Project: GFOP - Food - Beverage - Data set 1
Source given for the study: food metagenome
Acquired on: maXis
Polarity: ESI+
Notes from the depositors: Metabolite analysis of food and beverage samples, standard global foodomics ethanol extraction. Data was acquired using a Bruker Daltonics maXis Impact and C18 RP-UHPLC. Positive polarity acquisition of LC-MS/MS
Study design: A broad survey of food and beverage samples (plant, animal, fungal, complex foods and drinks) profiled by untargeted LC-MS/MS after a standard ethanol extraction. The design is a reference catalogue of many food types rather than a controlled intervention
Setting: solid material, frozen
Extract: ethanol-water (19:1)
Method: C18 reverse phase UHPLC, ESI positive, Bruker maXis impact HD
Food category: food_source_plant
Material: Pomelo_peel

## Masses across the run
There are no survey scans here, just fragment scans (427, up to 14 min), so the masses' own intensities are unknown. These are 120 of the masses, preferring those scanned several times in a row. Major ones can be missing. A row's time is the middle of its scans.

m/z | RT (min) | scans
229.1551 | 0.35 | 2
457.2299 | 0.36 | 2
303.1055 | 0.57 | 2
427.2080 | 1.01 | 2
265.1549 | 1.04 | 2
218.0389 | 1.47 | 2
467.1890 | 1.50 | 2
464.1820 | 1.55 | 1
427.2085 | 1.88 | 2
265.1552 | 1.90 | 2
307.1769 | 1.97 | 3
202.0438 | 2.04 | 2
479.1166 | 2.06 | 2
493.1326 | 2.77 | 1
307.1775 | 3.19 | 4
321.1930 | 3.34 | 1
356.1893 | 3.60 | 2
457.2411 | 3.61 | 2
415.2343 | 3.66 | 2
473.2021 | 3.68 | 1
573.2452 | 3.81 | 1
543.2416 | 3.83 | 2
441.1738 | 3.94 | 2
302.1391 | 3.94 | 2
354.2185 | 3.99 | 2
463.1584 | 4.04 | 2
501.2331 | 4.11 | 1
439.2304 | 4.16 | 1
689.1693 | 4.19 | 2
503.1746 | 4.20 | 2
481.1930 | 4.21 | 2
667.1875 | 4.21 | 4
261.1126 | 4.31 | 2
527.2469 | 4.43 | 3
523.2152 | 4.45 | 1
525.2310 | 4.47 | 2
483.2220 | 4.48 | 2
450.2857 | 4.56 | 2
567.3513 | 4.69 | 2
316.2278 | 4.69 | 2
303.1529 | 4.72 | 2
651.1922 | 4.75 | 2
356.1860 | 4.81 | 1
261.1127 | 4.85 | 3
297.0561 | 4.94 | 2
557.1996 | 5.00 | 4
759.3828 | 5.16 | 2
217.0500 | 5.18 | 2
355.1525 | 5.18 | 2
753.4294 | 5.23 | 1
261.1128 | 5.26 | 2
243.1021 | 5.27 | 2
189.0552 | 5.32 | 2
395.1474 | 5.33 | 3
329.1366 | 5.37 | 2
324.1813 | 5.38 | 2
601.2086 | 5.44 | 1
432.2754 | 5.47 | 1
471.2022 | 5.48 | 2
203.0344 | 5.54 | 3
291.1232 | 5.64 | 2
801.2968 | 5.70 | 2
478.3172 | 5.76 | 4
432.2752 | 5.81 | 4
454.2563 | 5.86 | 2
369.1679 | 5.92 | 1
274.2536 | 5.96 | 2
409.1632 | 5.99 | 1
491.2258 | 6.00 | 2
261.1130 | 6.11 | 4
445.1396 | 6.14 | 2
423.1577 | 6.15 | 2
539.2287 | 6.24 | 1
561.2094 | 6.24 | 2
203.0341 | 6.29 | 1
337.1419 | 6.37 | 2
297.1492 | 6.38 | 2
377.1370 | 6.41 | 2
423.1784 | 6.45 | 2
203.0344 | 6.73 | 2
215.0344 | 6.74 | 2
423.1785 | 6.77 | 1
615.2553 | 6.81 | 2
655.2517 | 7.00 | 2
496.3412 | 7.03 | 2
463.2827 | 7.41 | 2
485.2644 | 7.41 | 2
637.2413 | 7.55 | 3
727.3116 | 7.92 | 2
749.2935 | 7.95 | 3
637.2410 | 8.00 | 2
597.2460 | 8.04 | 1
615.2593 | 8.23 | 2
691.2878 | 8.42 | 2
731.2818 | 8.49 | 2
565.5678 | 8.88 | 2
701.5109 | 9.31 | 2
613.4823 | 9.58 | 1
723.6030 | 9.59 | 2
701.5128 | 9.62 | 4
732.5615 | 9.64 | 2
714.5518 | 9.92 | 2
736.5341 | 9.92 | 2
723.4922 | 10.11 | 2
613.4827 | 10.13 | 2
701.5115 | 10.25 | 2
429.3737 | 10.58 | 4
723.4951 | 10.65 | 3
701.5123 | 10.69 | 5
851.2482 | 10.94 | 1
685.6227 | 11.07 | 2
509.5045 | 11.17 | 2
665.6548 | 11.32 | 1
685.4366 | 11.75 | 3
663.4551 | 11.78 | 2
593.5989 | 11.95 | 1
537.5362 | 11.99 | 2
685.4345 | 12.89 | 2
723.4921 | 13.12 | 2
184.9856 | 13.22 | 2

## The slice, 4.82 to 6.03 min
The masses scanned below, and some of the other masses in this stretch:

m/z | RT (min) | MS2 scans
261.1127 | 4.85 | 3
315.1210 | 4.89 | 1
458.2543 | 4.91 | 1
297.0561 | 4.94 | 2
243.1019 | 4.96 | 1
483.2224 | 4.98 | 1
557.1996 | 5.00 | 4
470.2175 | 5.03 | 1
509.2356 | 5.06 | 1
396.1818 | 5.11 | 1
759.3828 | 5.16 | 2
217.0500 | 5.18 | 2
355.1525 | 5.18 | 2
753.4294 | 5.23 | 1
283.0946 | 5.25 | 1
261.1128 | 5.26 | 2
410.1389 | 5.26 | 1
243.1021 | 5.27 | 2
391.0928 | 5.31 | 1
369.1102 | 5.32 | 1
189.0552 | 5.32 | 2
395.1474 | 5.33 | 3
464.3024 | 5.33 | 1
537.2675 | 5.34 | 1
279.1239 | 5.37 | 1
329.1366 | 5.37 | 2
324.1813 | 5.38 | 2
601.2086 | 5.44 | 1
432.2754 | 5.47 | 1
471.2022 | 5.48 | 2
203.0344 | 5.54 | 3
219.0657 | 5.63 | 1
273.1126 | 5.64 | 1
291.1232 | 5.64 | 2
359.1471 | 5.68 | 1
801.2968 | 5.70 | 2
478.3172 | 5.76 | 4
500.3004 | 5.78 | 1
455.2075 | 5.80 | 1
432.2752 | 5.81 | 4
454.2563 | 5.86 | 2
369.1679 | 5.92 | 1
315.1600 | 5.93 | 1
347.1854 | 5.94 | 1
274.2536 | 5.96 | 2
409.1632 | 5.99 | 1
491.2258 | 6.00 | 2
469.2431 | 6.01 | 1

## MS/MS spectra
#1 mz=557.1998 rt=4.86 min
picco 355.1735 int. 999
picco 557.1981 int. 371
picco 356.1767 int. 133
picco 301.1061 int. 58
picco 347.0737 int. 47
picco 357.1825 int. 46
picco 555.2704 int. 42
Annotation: Ion C27H34NaO11+, likely [M+Na]+ of C27H34O11; structure open.
Ranked candidates for C27H34O11 [M+Na]+:
- 0.10 CC(=CCOc1c2ccoc2cc2oc(=O)ccc12)CCC(OC1OC(CO)C(O)C(O)C1O)C(C)(C)O
- 0.05 CC(=CCOc1c2ccoc2cc2oc(=O)ccc12)CCC(OCC1OC(O)C(O)C(O)C1O)C(C)(C)O
- 0.85 other
Peaks:
- 557.1981 = C27H34NaO11+ precursor
- 355.1735 = C16H28NaO7+
- 347.0737 = C15H16NaO8+
- 301.1061 = C15H18NaO5+

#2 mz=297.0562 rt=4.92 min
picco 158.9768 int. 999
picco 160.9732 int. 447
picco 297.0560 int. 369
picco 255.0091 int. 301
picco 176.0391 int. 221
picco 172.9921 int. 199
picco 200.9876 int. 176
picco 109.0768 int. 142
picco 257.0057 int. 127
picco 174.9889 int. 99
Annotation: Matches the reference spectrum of imazalil. Formula C14H14Cl2N2O, ion [M+H]+, structure C=CCOC(Cn1ccnc1)c1ccc(Cl)cc1Cl. Belongs to Benzenoids > Benzene and substituted derivatives.
Peaks:
- 297.0560 = C14H15Cl2N2O+ precursor
- 255.0091 = C11H9Cl2N2O+ (C3H6 lost)
- 200.9876 = C9H7Cl2O+ (C5H8N2 lost)
- 176.0391 = C11H9Cl+•
- 172.9921 = C8H7Cl2+
- 158.9768 = C7H5Cl2+
- 109.0768 = C6H9N2+

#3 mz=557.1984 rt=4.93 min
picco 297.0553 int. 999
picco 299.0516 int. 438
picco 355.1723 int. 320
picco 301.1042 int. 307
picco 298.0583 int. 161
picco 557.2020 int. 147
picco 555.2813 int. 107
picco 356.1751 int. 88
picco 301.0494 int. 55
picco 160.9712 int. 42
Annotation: Ion C27H34NaO11+, likely [M+Na]+ of C27H34O11; structure open. A better scan would help confirm this.
Ranked candidates for C27H34O11 [M+Na]+:
- 0.08 CC(=CCOc1c2ccoc2cc2oc(=O)ccc12)CCC(OC1OC(CO)C(O)C(O)C1O)C(C)(C)O
- 0.04 CC(=CCOc1c2ccoc2cc2oc(=O)ccc12)CCC(OCC1OC(O)C(O)C(O)C1O)C(C)(C)O
- 0.88 other
Peaks:
- 557.2020 = C27H34NaO11+ precursor
- 355.1723 = C16H28NaO7+
- 301.1042 = C15H18NaO5+
- 160.9712 = C4HO7+

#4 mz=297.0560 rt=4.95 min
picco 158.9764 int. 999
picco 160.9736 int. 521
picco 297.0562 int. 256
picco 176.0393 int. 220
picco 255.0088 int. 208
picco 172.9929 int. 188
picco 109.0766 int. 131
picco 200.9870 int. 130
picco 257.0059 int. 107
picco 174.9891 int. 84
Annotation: imazalil, C14H14Cl2N2O, [M+H]+, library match (level 2). SMILES C=CCOC(Cn1ccnc1)c1ccc(Cl)cc1Cl. Belongs to Benzenoids / Benzene and substituted derivatives.
Peaks:
- 297.0562 = C14H15Cl2N2O+ precursor
- 255.0088 = C11H9Cl2N2O+ (C3H6 lost)
- 200.9870 = C9H7Cl2O+ (C5H8N2 lost)
- 176.0393 = C11H9Cl+•
- 172.9929 = C8H7Cl2+
- 158.9764 = C7H5Cl2+
- 109.0766 = C6H9N2+

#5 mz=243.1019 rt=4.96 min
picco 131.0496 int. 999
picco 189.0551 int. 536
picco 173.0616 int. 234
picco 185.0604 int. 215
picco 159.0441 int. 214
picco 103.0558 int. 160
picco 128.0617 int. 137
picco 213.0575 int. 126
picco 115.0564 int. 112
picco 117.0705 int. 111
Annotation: Composition C15H15O3+; not identified further. Likely class: Coumarins and derivatives.
Peaks:
- 189.0551 = C11H9O3+ (C4H6 lost)
- 185.0604 = C12H9O2+ (C3H6O lost)
- 159.0441 = C10H7O2+ (C5H8O lost)
- 131.0496 = C9H7O+
- 128.0617 = C10H8+•
- 117.0705 = C9H9+

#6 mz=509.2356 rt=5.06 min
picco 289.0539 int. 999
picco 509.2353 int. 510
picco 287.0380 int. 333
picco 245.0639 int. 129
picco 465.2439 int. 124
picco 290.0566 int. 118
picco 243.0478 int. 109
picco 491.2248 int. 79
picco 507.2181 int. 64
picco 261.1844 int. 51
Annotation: Ion C24H38NaO10+, likely [M+Na]+ of C24H38O10; structure open.
Peaks:
- 509.2353 = C24H38NaO10+ precursor
- 491.2248 = C24H36NaO9+ (H2O lost)
- 289.0539 = C9H14NaO9+
- 287.0380 = C9H12NaO9+
- 245.0639 = C8H14NaO7+
- 243.0478 = C8H12NaO7+

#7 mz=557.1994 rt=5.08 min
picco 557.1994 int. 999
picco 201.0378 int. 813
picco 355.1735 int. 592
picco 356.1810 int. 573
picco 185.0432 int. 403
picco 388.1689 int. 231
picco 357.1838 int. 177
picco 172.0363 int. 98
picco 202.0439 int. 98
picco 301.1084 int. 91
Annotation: Tentative composition C27H34NaO11+.
Ranked candidates for C27H34O11 [M+Na]+:
- 0.11 CC(=CCOc1c2ccoc2cc2oc(=O)ccc12)CCC(OC1OC(CO)C(O)C(O)C1O)C(C)(C)O
- 0.89 other
Peaks:
- 557.1994 = C27H34NaO11+ precursor
- 388.1689 = C25H24O4+•
- 355.1735 = C16H28NaO7+
- 301.1084 = C17H17O5+
- 201.0378 = C6H10NaO6+
- 185.0432 = C6H10NaO5+
- 172.0363 = C7H8O5+•

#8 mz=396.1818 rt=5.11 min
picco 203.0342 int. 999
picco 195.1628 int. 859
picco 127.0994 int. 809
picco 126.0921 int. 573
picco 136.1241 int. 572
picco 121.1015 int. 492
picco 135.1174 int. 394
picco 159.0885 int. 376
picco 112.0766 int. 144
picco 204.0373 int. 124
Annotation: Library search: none. No formula scored well. Small ions: 135.1174 C10H15+, 126.0921 C7H12NO+, 121.1015 C9H13+, 112.0766 C6H10NO+.

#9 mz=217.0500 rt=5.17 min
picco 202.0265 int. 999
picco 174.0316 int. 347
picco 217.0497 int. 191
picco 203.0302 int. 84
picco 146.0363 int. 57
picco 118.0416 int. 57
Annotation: [M+H]+, C12H8O4, c12ccoc1cc1oc(=O)ccc1c2OC, Bergapten [level 2] Could also be Isobergaptene (COc1cc2occc2c2oc(=O)ccc12). Class: Coumarins and derivatives.
Peaks:
- 217.0497 = C12H9O4+ precursor
- 202.0265 = C11H6O4+•
- 174.0316 = C10H6O3+•

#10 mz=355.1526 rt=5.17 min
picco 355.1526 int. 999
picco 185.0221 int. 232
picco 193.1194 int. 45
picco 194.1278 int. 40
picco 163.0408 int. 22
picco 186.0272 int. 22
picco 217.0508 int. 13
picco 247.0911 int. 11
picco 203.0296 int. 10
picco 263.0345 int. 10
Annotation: [M+Na]+ of C19H24O5; best candidate, uncertain: Marmin, CC(=CCOc1ccc2ccc(=O)oc2c1)CCC(O)C(C)(C)O. Likely class: Coumarins and derivatives.
Ranked candidates for C19H24O5 [M+Na]+:
- 0.66 Marmin, CC(=CCOc1ccc2ccc(=O)oc2c1)CCC(O)C(C)(C)O
- 0.34 other
Peaks:
- 355.1526 = C19H24NaO5+ precursor
- 217.0508 = C12H9O4+
- 193.1194 = C10H18NaO2+
- 185.0221 = C9H6NaO3+

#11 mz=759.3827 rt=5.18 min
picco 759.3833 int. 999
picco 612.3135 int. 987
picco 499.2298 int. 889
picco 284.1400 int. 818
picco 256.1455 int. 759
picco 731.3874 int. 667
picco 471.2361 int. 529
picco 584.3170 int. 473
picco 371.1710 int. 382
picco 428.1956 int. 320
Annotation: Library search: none. No formula scored well. Precursor loses CO to 731.3874.

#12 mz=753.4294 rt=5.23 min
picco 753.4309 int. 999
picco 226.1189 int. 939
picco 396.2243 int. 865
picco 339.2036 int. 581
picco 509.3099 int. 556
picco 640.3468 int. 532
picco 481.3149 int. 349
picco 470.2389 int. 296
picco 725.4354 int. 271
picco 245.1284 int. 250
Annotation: Ion C38H57N8O8+, likely [M+H]+ of C38H56N8O8; structure open. Likely class: Carboxylic acids and derivatives.
Peaks:
- 753.4309 = C38H57N8O8+ precursor
- 725.4354 = C37H57N8O7+ (CO lost)
- 640.3468 = C32H46N7O7+
- 509.3099 = C24H41N6O6+
- 481.3149 = C23H41N6O5+
- 396.2243 = C18H30N5O5+
- 245.1284 = C14H17N2O2+
- 226.1189 = C10H16N3O3+

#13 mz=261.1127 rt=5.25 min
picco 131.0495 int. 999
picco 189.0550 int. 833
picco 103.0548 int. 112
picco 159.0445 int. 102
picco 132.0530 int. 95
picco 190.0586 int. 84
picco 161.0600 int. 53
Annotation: Ion C15H17O4+, likely [M+H]+ of C15H16O4; structure open. Likely class: Coumarins and derivatives.
Ranked candidates:
- 0.13 Meranzin, COc1ccc2ccc(=O)oc2c1CC(O)C(C)(C)O as [M+H-H2O]+
- 0.09 Isomeranzin, COc1ccc2ccc(=O)oc2c1CC(=O)C(C)C as [M+H]+
- 0.08 Meranzin, COc1ccc2ccc(=O)oc2c1CC1OC1(C)C as [M+H]+
- 0.70 other
Peaks:
- 189.0550 = C11H9O3+ (C4H8O lost)
- 161.0600 = C10H9O2+
- 159.0445 = C10H7O2+
- 131.0495 = C9H7O+
- 103.0548 = C8H7+

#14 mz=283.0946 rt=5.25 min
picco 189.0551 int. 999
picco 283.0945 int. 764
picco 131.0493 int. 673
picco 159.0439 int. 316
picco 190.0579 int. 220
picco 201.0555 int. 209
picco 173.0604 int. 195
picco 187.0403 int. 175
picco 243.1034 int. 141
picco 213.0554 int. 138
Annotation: Comes out with scan 13, and together they fit one molecule, C15H16O4, as [M+H]+ there and [M+Na]+ here. So this ion is probably C15H16NaO4+.
Ranked candidates for C15H16O4 [M+Na]+:
- 0.27 Meranzin, COc1ccc2ccc(=O)oc2c1CC1OC1(C)C
- 0.18 Auraptenol, C=C(C)C(O)Cc1c(OC)ccc2ccc(=O)oc12
- 0.07 Micromarin F, COc1ccc2ccc(=O)oc2c1CC=C(C)CO
- 0.04 8-(1-hydroxy-3-methylbut-2-en-2-yl)-7-methoxychromen-2-one, COc1ccc2ccc(=O)oc2c1C(CO)=C(C)C
- 0.44 other
Peaks:
- 283.0945 = C15H16NaO4+ precursor
- 213.0554 = C13H9O3+
- 201.0555 = C12H9O3+ (C3H7NaO lost)
- 189.0551 = C11H9O3+ (C4H7NaO lost)
- 187.0403 = C11H7O3+ (C4H9NaO lost)
- 173.0604 = C11H9O2+
- 159.0439 = C10H7O2+
- 131.0493 = C9H7O+

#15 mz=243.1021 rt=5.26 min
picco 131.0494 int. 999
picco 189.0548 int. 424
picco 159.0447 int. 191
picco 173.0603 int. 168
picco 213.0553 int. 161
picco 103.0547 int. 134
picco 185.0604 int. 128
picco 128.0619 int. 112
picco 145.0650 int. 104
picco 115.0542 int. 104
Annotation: Appears at about the same time as scan 13, and the two masses fit one molecule, C15H16O4, as [M+H]+ there and [M+H-H2O]+ here. So this ion is probably C15H15O3+.
Peaks:
- 213.0553 = C13H9O3+ (C2H6 lost)
- 189.0548 = C11H9O3+ (C4H6 lost)
- 185.0604 = C12H9O2+ (C3H6O lost)
- 173.0603 = C11H9O2+ (C4H6O lost)
- 159.0447 = C10H7O2+ (C5H8O lost)
- 145.0650 = C10H9O+ (C5H6O2 lost)
- 131.0494 = C9H7O+
- 128.0619 = C10H8+•
- 115.0542 = C9H7+
- 103.0547 = C8H7+

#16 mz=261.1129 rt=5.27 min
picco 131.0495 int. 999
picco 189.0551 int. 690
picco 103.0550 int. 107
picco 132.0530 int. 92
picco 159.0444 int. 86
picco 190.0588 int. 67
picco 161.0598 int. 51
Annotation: Ion C15H17O4+, likely [M+H]+ of C15H16O4; structure open. Likely class: Coumarins and derivatives.
Ranked candidates:
- 0.13 Meranzin, COc1ccc2ccc(=O)oc2c1CC(O)C(C)(C)O as [M+H-H2O]+
- 0.09 Isomeranzin, COc1ccc2ccc(=O)oc2c1CC(=O)C(C)C as [M+H]+
- 0.08 Meranzin, COc1ccc2ccc(=O)oc2c1CC1OC1(C)C as [M+H]+
- 0.70 other
Peaks:
- 189.0551 = C11H9O3+ (C4H8O lost)
- 161.0598 = C10H9O2+
- 159.0444 = C10H7O2+
- 131.0495 = C9H7O+
- 103.0550 = C8H7+

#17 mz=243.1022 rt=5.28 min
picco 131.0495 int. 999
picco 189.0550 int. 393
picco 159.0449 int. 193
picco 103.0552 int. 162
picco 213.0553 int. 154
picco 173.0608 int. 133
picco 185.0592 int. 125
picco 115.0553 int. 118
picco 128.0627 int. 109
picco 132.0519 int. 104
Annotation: Elutes with scan 13, and together they fit one molecule, C15H16O4, as [M+H]+ there and [M+H-H2O]+ here. That would make the ion C15H15O3+.
Peaks:
- 213.0553 = C13H9O3+ (C2H6 lost)
- 189.0550 = C11H9O3+ (C4H6 lost)
- 185.0592 = C12H9O2+ (C3H6O lost)
- 173.0608 = C11H9O2+ (C4H6O lost)
- 159.0449 = C10H7O2+ (C5H8O lost)
- 131.0495 = C9H7O+
- 128.0627 = C10H8+•
- 115.0553 = C9H7+
- 103.0552 = C8H7+

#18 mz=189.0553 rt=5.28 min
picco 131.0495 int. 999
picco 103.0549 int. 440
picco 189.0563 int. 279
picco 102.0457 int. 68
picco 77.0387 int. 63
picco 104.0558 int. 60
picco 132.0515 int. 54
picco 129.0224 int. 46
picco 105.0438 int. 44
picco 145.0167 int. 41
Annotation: Composition C11H9O3+; not identified further.
Ranked candidates for C11H10O4 [M+H-H2O]+:
- 0.11 8-(hydroxymethyl)-7-methoxy-2H-chromen-2-one, COc1ccc2ccc(=O)oc2c1CO
- 0.89 other
Peaks:
- 189.0563 = C11H9O3+ precursor
- 131.0495 = C9H7O+ (C2H2O2 lost)
- 103.0549 = C8H7+ (C3H2O3 lost)
- 77.0387 = C6H5+

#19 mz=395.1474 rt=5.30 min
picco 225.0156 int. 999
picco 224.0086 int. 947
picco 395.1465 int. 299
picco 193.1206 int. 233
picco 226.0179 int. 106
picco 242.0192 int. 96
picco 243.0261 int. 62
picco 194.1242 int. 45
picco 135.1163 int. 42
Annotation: Ion C21H24NaO6+, likely [M+Na]+ of C21H24O6; structure open. Likely class: Coumarins and derivatives.
Ranked candidates for C21H24O6 [M+Na]+:
- 0.45 CC(=CCOc1c2occc2cc2ccc(=O)oc12)CCC(O)C(C)(C)O
- 0.20 6',7'-Dihydroxybergamottin, CC(=CCOc1c2ccoc2cc2oc(=O)ccc12)CCC(O)C(C)(C)O
- 0.03 CC(=CCOc1c2occc2cc2ccc(=O)oc12)CC(O)CC(C)(C)O
- 0.32 other
Peaks:
- 395.1465 = C21H24NaO6+ precursor
- 243.0261 = C11H8NaO5+
- 225.0156 = C11H6NaO4+
- 193.1206 = C10H18NaO2+
- 135.1163 = C10H15+

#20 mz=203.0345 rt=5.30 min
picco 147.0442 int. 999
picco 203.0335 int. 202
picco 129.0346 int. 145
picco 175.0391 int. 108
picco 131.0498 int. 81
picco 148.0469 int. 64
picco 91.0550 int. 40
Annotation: Composition C11H7O4+; not identified further. Likely class: Coumarins and derivatives.
Peaks:
- 203.0335 = C11H7O4+ precursor
- 175.0391 = C10H7O3+ (CO lost)
- 147.0442 = C9H7O2+ (C2O2 lost)
- 131.0498 = C9H7O+ (C2O3 lost)
- 129.0346 = C9H5O+ (C2H2O3 lost)

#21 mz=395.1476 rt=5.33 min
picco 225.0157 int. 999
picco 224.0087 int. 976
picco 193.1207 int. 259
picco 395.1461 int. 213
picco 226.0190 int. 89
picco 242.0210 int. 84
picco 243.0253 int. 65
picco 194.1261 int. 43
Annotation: Ion C21H24NaO6+, likely [M+Na]+ of C21H24O6; structure open. Likely class: Coumarins and derivatives.
Ranked candidates for C21H24O6 [M+Na]+:
- 0.45 CC(=CCOc1c2occc2cc2ccc(=O)oc12)CCC(O)C(C)(C)O
- 0.20 6',7'-Dihydroxybergamottin, CC(=CCOc1c2ccoc2cc2oc(=O)ccc12)CCC(O)C(C)(C)O
- 0.03 CC(=CCOc1c2occc2cc2ccc(=O)oc12)CC(O)CC(C)(C)O
- 0.32 other
Peaks:
- 395.1461 = C21H24NaO6+ precursor
- 225.0157 = C11H6NaO4+
- 193.1207 = C10H18NaO2+

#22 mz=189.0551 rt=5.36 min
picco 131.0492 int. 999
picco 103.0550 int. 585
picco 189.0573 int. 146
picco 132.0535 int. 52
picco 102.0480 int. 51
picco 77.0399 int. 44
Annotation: Composition C11H9O3+; not identified further. May be an in-source fragment.
Peaks:
- 189.0573 = C11H9O3+ precursor
- 131.0492 = C9H7O+ (C2H2O2 lost)
- 103.0550 = C8H7+ (C3H2O3 lost)

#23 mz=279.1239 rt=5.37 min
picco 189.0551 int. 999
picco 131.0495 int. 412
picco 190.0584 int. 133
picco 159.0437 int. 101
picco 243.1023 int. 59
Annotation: [M+H]+, C15H18O5, COc1ccc2ccc(=O)oc2c1CC(O)C(C)(C)O, Meranzin [level 2].
Peaks:
- 243.1023 = C15H15O3+ (2 H2O lost)
- 189.0551 = C11H9O3+ from *Cc1c(OC)ccc2ccc(=O)oc12
- 159.0437 = C10H7O2+
- 131.0495 = C9H7O+

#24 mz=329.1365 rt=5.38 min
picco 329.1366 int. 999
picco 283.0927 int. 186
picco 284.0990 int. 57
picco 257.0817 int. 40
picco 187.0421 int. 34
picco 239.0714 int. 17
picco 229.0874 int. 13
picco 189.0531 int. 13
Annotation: Composition C17H22NaO5+; not identified further. This ion alone may not settle the call.

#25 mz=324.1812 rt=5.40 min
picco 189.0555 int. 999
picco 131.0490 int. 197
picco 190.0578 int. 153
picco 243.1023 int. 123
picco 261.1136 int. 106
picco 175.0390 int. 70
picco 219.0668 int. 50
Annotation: Composition C17H26NO5+; not identified further. Some main peaks are unassigned, so the spectrum may be mixed.

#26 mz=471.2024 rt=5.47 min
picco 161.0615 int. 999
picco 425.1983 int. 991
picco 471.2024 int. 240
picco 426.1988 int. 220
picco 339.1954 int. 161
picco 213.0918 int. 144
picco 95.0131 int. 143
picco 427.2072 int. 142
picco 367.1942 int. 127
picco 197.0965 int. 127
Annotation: Composition C26H31O8+; not identified further. A better scan would help confirm this.

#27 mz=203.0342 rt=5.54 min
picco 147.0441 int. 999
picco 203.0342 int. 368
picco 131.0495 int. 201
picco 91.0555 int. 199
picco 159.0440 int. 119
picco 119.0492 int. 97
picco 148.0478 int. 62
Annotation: Composition C11H7O4+; not identified further. Likely class: Coumarins and derivatives.
Peaks:
- 203.0342 = C11H7O4+ precursor
- 159.0440 = C10H7O2+ (CO2 lost)
- 147.0441 = C9H7O2+ (C2O2 lost)
- 131.0495 = C9H7O+ (C2O3 lost)
- 119.0492 = C8H7O+ (C3O3 lost)

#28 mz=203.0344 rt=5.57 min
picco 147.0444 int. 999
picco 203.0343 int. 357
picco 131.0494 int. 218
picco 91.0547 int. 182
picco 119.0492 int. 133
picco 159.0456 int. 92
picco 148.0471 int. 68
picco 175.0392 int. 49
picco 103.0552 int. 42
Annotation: Composition C11H7O4+; not identified further. Likely class: Coumarins and derivatives.
Peaks:
- 203.0343 = C11H7O4+ precursor
- 175.0392 = C10H7O3+ (CO lost)
- 147.0444 = C9H7O2+ (C2O2 lost)
- 131.0494 = C9H7O+ (C2O3 lost)
- 119.0492 = C8H7O+ (C3O3 lost)
- 103.0552 = C8H7+ (C3O4 lost)

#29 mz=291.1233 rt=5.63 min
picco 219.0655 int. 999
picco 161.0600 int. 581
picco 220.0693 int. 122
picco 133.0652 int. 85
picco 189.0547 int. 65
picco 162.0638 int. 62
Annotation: Ion C16H19O5+, likely [M+H]+ of C16H18O5; structure open. Likely class: Coumarins and derivatives.
Ranked candidates:
- 0.15 Isosibiricin, COc1cc(OC)c2ccc(=O)oc2c1CC(=O)C(C)C as [M+H]+
- 0.04 Sibiricin, COc1cc(OC)c2ccc(=O)oc2c1CC1OC1(C)C as [M+H]+
- 0.03 Isomexoticin, COc1cc(OC)c2ccc(=O)oc2c1CC(O)C(C)(C)O as [M+H-H2O]+
- 0.78 other
Peaks:
- 219.0655 = C12H11O4+ (C4H8O lost)
- 189.0547 = C11H9O3+
- 161.0600 = C10H9O2+
- 133.0652 = C9H9O+

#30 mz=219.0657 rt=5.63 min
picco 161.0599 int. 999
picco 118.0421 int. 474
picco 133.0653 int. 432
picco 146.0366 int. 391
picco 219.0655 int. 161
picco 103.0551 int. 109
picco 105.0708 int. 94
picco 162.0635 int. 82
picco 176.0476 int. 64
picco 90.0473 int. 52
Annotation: Level 3: related to the [M+H]+ ion of Anhydrobrazilic Acid, COc1ccc2c(=O)c(CC(=O)O)coc2c1, with -O (-15.9949 Da). Likely C12H10O4, observed as [M+H]+. Probably one oxygen fewer (a deoxy form); the site is not known. The link is tentative.
Peaks:
- 219.0655 = C12H11O4+ precursor
- 161.0599 = C10H9O2+ (C2H2O2 lost)
- 146.0366 = C9H6O2+•
- 133.0653 = C9H9O+ (C3H2O3 lost)
- 118.0421 = C8H6O+•
- 105.0708 = C8H9+
- 103.0551 = C8H7+

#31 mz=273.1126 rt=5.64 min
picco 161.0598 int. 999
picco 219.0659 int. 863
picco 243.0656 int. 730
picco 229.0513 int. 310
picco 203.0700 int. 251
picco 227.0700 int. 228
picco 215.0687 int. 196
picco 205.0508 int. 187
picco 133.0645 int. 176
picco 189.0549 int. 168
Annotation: Composition C16H17O4+; not identified further. Likely class: Coumarins and derivatives.
Peaks:
- 243.0656 = C14H11O4+ (C2H6 lost)
- 227.0700 = C14H11O3+ (C2H6O lost)
- 219.0659 = C12H11O4+ (C4H6 lost)
- 205.0508 = C11H9O4+ (C5H8 lost)
- 203.0700 = C12H11O3+ (C4H6O lost)
- 189.0549 = C11H9O3+ (C5H8O lost)
- 161.0598 = C10H9O2+
- 133.0645 = C9H9O+

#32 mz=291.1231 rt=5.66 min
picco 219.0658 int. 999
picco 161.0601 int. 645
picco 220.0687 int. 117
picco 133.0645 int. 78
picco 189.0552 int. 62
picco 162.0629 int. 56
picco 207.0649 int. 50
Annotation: Ion C16H19O5+, likely [M+H]+ of C16H18O5; structure open. Likely class: Coumarins and derivatives.
Ranked candidates:
- 0.15 Isosibiricin, COc1cc(OC)c2ccc(=O)oc2c1CC(=O)C(C)C as [M+H]+
- 0.04 Sibiricin, COc1cc(OC)c2ccc(=O)oc2c1CC1OC1(C)C as [M+H]+
- 0.03 Isomexoticin, COc1cc(OC)c2ccc(=O)oc2c1CC(O)C(C)(C)O as [M+H-H2O]+
- 0.78 other
Peaks:
- 219.0658 = C12H11O4+ (C4H8O lost)
- 207.0649 = C11H11O4+ (C5H8O lost)
- 189.0552 = C11H9O3+
- 161.0601 = C10H9O2+
- 133.0645 = C9H9O+

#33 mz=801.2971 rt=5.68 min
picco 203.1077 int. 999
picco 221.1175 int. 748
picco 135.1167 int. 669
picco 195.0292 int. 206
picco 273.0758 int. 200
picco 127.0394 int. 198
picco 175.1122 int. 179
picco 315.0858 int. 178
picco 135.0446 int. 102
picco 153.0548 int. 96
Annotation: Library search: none. No formula scored well. Small ions: 153.0548 C8H9O3+, 135.1167 C10H15+, 127.0394 C6H7O3+.

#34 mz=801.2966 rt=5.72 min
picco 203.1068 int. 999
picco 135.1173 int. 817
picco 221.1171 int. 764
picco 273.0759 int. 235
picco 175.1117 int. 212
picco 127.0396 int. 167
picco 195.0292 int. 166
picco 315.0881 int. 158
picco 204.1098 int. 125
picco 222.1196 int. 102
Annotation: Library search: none. No formula scored well. Small ions: 135.1173 C10H15+, 127.0396 C6H7O3+.

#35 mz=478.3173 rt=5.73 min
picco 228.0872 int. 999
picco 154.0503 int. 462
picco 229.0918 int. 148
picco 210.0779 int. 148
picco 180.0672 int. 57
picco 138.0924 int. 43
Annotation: Tentative composition C27H44NO6+. This ion alone may not settle the call.
Peaks:
- 228.0872 = C10H14NO5+
- 154.0503 = C7H8NO3+
- 138.0924 = C8H12NO+

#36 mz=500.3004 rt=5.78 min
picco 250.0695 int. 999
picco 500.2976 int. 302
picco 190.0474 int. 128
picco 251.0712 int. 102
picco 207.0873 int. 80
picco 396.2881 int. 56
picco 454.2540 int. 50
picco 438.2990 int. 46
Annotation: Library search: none. Formula candidates: C22H47NO9P+, score 0.14.

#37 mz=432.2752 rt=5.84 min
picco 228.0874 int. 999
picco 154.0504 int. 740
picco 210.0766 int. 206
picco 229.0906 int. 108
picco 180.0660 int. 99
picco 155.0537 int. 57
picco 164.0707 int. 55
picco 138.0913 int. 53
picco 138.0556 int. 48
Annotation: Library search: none. No formula scored well. Small ions: 154.0504 C7H8NO3+, 138.0913 C8H12NO+.

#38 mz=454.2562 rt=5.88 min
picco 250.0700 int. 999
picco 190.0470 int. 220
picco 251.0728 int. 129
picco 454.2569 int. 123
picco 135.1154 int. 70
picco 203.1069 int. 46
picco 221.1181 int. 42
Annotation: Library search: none. Formula candidates: C20H41NO8P+, score 0.14.

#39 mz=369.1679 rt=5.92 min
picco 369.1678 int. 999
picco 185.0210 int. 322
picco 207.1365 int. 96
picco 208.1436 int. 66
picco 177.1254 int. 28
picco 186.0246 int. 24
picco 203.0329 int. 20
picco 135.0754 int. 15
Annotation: [M+Na]+ of C20H26O5; best candidate, uncertain: COC(C)(C)C(O)CCC(C)=CCOc1ccc2ccc(=O)oc2c1.
Ranked candidates for C20H26O5 [M+Na]+:
- 0.55 COC(C)(C)C(O)CCC(C)=CCOc1ccc2ccc(=O)oc2c1
- 0.45 other
Peaks:
- 369.1678 = C20H26NaO5+ precursor
- 207.1365 = C11H20NaO2+
- 203.0329 = C9H8NaO4+
- 185.0210 = C9H6NaO3+
- 177.1254 = C10H18NaO+

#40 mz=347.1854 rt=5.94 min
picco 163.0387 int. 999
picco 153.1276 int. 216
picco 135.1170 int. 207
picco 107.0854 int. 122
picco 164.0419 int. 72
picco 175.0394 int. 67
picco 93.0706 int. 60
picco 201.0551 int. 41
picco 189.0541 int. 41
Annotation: Elutes with scan 39, and together they fit one molecule, C20H26O5, as [M+Na]+ there and [M+H]+ here. The ion is then C20H27O5+.
Ranked candidates for C20H26O5 [M+H]+:
- 0.46 COC(C)(C)C(O)CCC(C)=CCOc1ccc2ccc(=O)oc2c1
- 0.54 other
Peaks:
- 201.0551 = C12H9O3+
- 189.0541 = C11H9O3+
- 175.0394 = C10H7O3+
- 163.0387 = C9H7O3+
- 153.1276 = C10H17O+
- 135.1170 = C10H15+
- 107.0854 = C8H11+
- 93.0706 = C7H9+

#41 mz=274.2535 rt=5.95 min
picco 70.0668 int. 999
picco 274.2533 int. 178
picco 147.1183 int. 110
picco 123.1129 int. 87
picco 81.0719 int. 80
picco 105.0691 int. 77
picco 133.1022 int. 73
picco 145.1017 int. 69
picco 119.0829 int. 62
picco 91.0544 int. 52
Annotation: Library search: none. No formula scored well. Small ions: 145.1017 C11H13+, 91.0544 C7H7+.

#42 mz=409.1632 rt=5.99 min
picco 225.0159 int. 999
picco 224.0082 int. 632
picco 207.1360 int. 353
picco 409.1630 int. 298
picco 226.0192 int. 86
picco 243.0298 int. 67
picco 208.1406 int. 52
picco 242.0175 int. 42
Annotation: Ion C22H26NaO6+, likely [M+Na]+ of C22H26O6; structure open. Likely class: Coumarins and derivatives.
Ranked candidates for C22H26O6 [M+Na]+:
- 0.12 COC(C)(C)C(O)CCC(C)=CCOc1c2occc2cc2ccc(=O)oc12 (in silico)
- 0.05 COC(CCC(C)=CCOc1c2ccoc2cc2oc(=O)ccc12)C(C)(C)O
- 0.83 other
Peaks:
- 409.1630 = C22H26NaO6+ precursor
- 243.0298 = C13H7O5+
- 225.0159 = C11H6NaO4+
- 207.1360 = C11H20NaO2+

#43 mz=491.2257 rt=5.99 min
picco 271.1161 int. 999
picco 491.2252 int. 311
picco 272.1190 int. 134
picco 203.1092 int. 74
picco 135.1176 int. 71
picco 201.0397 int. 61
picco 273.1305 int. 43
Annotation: Ion C24H36NaO9+, likely [M+Na]+ of C24H36O9; structure open. A better scan would help confirm this.
Peaks:
- 491.2252 = C24H36NaO9+ precursor
- 273.1305 = C11H22NaO6+
- 271.1161 = C11H20NaO6+
- 201.0397 = C8H9O6+
- 135.1176 = C10H15+

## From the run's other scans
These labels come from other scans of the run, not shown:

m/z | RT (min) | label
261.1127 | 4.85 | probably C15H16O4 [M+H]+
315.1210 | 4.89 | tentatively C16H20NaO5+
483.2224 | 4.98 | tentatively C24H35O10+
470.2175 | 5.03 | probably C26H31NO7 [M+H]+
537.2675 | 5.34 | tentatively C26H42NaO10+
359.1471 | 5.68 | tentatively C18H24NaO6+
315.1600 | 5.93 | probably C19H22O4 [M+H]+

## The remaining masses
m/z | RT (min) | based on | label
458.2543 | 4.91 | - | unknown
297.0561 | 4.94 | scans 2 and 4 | putatively imazalil, C14H14Cl2N2O [M+H]+
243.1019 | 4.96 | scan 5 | C15H15O3+
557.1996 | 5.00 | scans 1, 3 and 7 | probably C27H34O11 [M+Na]+
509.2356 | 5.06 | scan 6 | probably C24H38O10 [M+Na]+
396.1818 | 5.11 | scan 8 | unknown
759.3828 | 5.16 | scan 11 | unknown
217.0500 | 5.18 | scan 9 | putatively Bergapten or an isomer, C12H8O4 [M+H]+
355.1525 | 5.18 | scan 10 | tentatively Marmin, C19H24O5 [M+Na]+
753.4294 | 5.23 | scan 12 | probably C38H56N8O8 [M+H]+
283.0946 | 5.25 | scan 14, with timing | probably [M+Na]+ of the molecule that gives 261.1128 (C15H16O4)
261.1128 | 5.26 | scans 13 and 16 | probably C15H16O4 [M+H]+
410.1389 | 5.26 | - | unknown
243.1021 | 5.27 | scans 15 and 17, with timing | probably [M+H-H2O]+ of the molecule that gives 261.1128 (C15H16O4)
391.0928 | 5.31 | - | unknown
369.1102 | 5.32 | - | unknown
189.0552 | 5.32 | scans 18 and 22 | C11H9O3+
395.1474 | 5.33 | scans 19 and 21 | probably C21H24O6 [M+Na]+
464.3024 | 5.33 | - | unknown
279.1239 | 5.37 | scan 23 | putatively Meranzin, C15H18O5 [M+H]+
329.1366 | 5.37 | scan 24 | probably C17H22NaO5+
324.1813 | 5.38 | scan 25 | probably C17H26NO5+ (the spectrum may be mixed)
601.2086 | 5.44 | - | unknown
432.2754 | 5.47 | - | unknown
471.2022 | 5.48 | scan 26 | probably C26H31O8+
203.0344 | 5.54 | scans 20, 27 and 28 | C11H7O4+
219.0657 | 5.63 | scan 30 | probably C12H10O4 [M+H]+
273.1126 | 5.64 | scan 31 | C16H17O4+
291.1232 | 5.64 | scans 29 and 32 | probably C16H18O5 [M+H]+
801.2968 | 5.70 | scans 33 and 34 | unknown
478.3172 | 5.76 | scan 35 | tentatively C27H44NO6+
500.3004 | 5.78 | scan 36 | unknown
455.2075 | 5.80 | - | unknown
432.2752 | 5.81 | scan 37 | unknown
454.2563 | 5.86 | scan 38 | unknown
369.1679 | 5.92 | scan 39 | tentatively COC(C)(C)C(O)CCC(C)=CCOc1ccc2ccc(=O)oc2c1, C20H26O5 [M+Na]+
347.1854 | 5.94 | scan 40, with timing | probably [M+H]+ of the molecule that gives 369.1679 (tentatively COC(C)(C)C(O)CCC(C)=CCOc1ccc2ccc(=O)oc2c1)
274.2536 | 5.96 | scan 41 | unknown
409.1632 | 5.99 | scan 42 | probably C22H26O6 [M+Na]+
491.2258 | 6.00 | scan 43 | probably C24H36O9 [M+Na]+
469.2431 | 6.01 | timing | probably [M+H]+ of the molecule that gives 491.2258 (C24H36O9)

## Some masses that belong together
- At 5.26 min, 3 masses probably come from one molecule, C15H16O4: 261.1128 [M+H]+, 283.0946 [M+Na]+ and 243.1021 [M+H-H2O]+.
- At 5.92 min, 2 masses probably come from one molecule, tentatively COC(C)(C)C(O)CCC(C)=CCOc1ccc2ccc(=O)oc2c1 (C20H26O5): 369.1679 [M+Na]+ and 347.1854 [M+H]+.
- At 6.00 min, 2 masses probably come from one molecule, C24H36O9: 491.2258 [M+Na]+ and 469.2431 [M+H]+.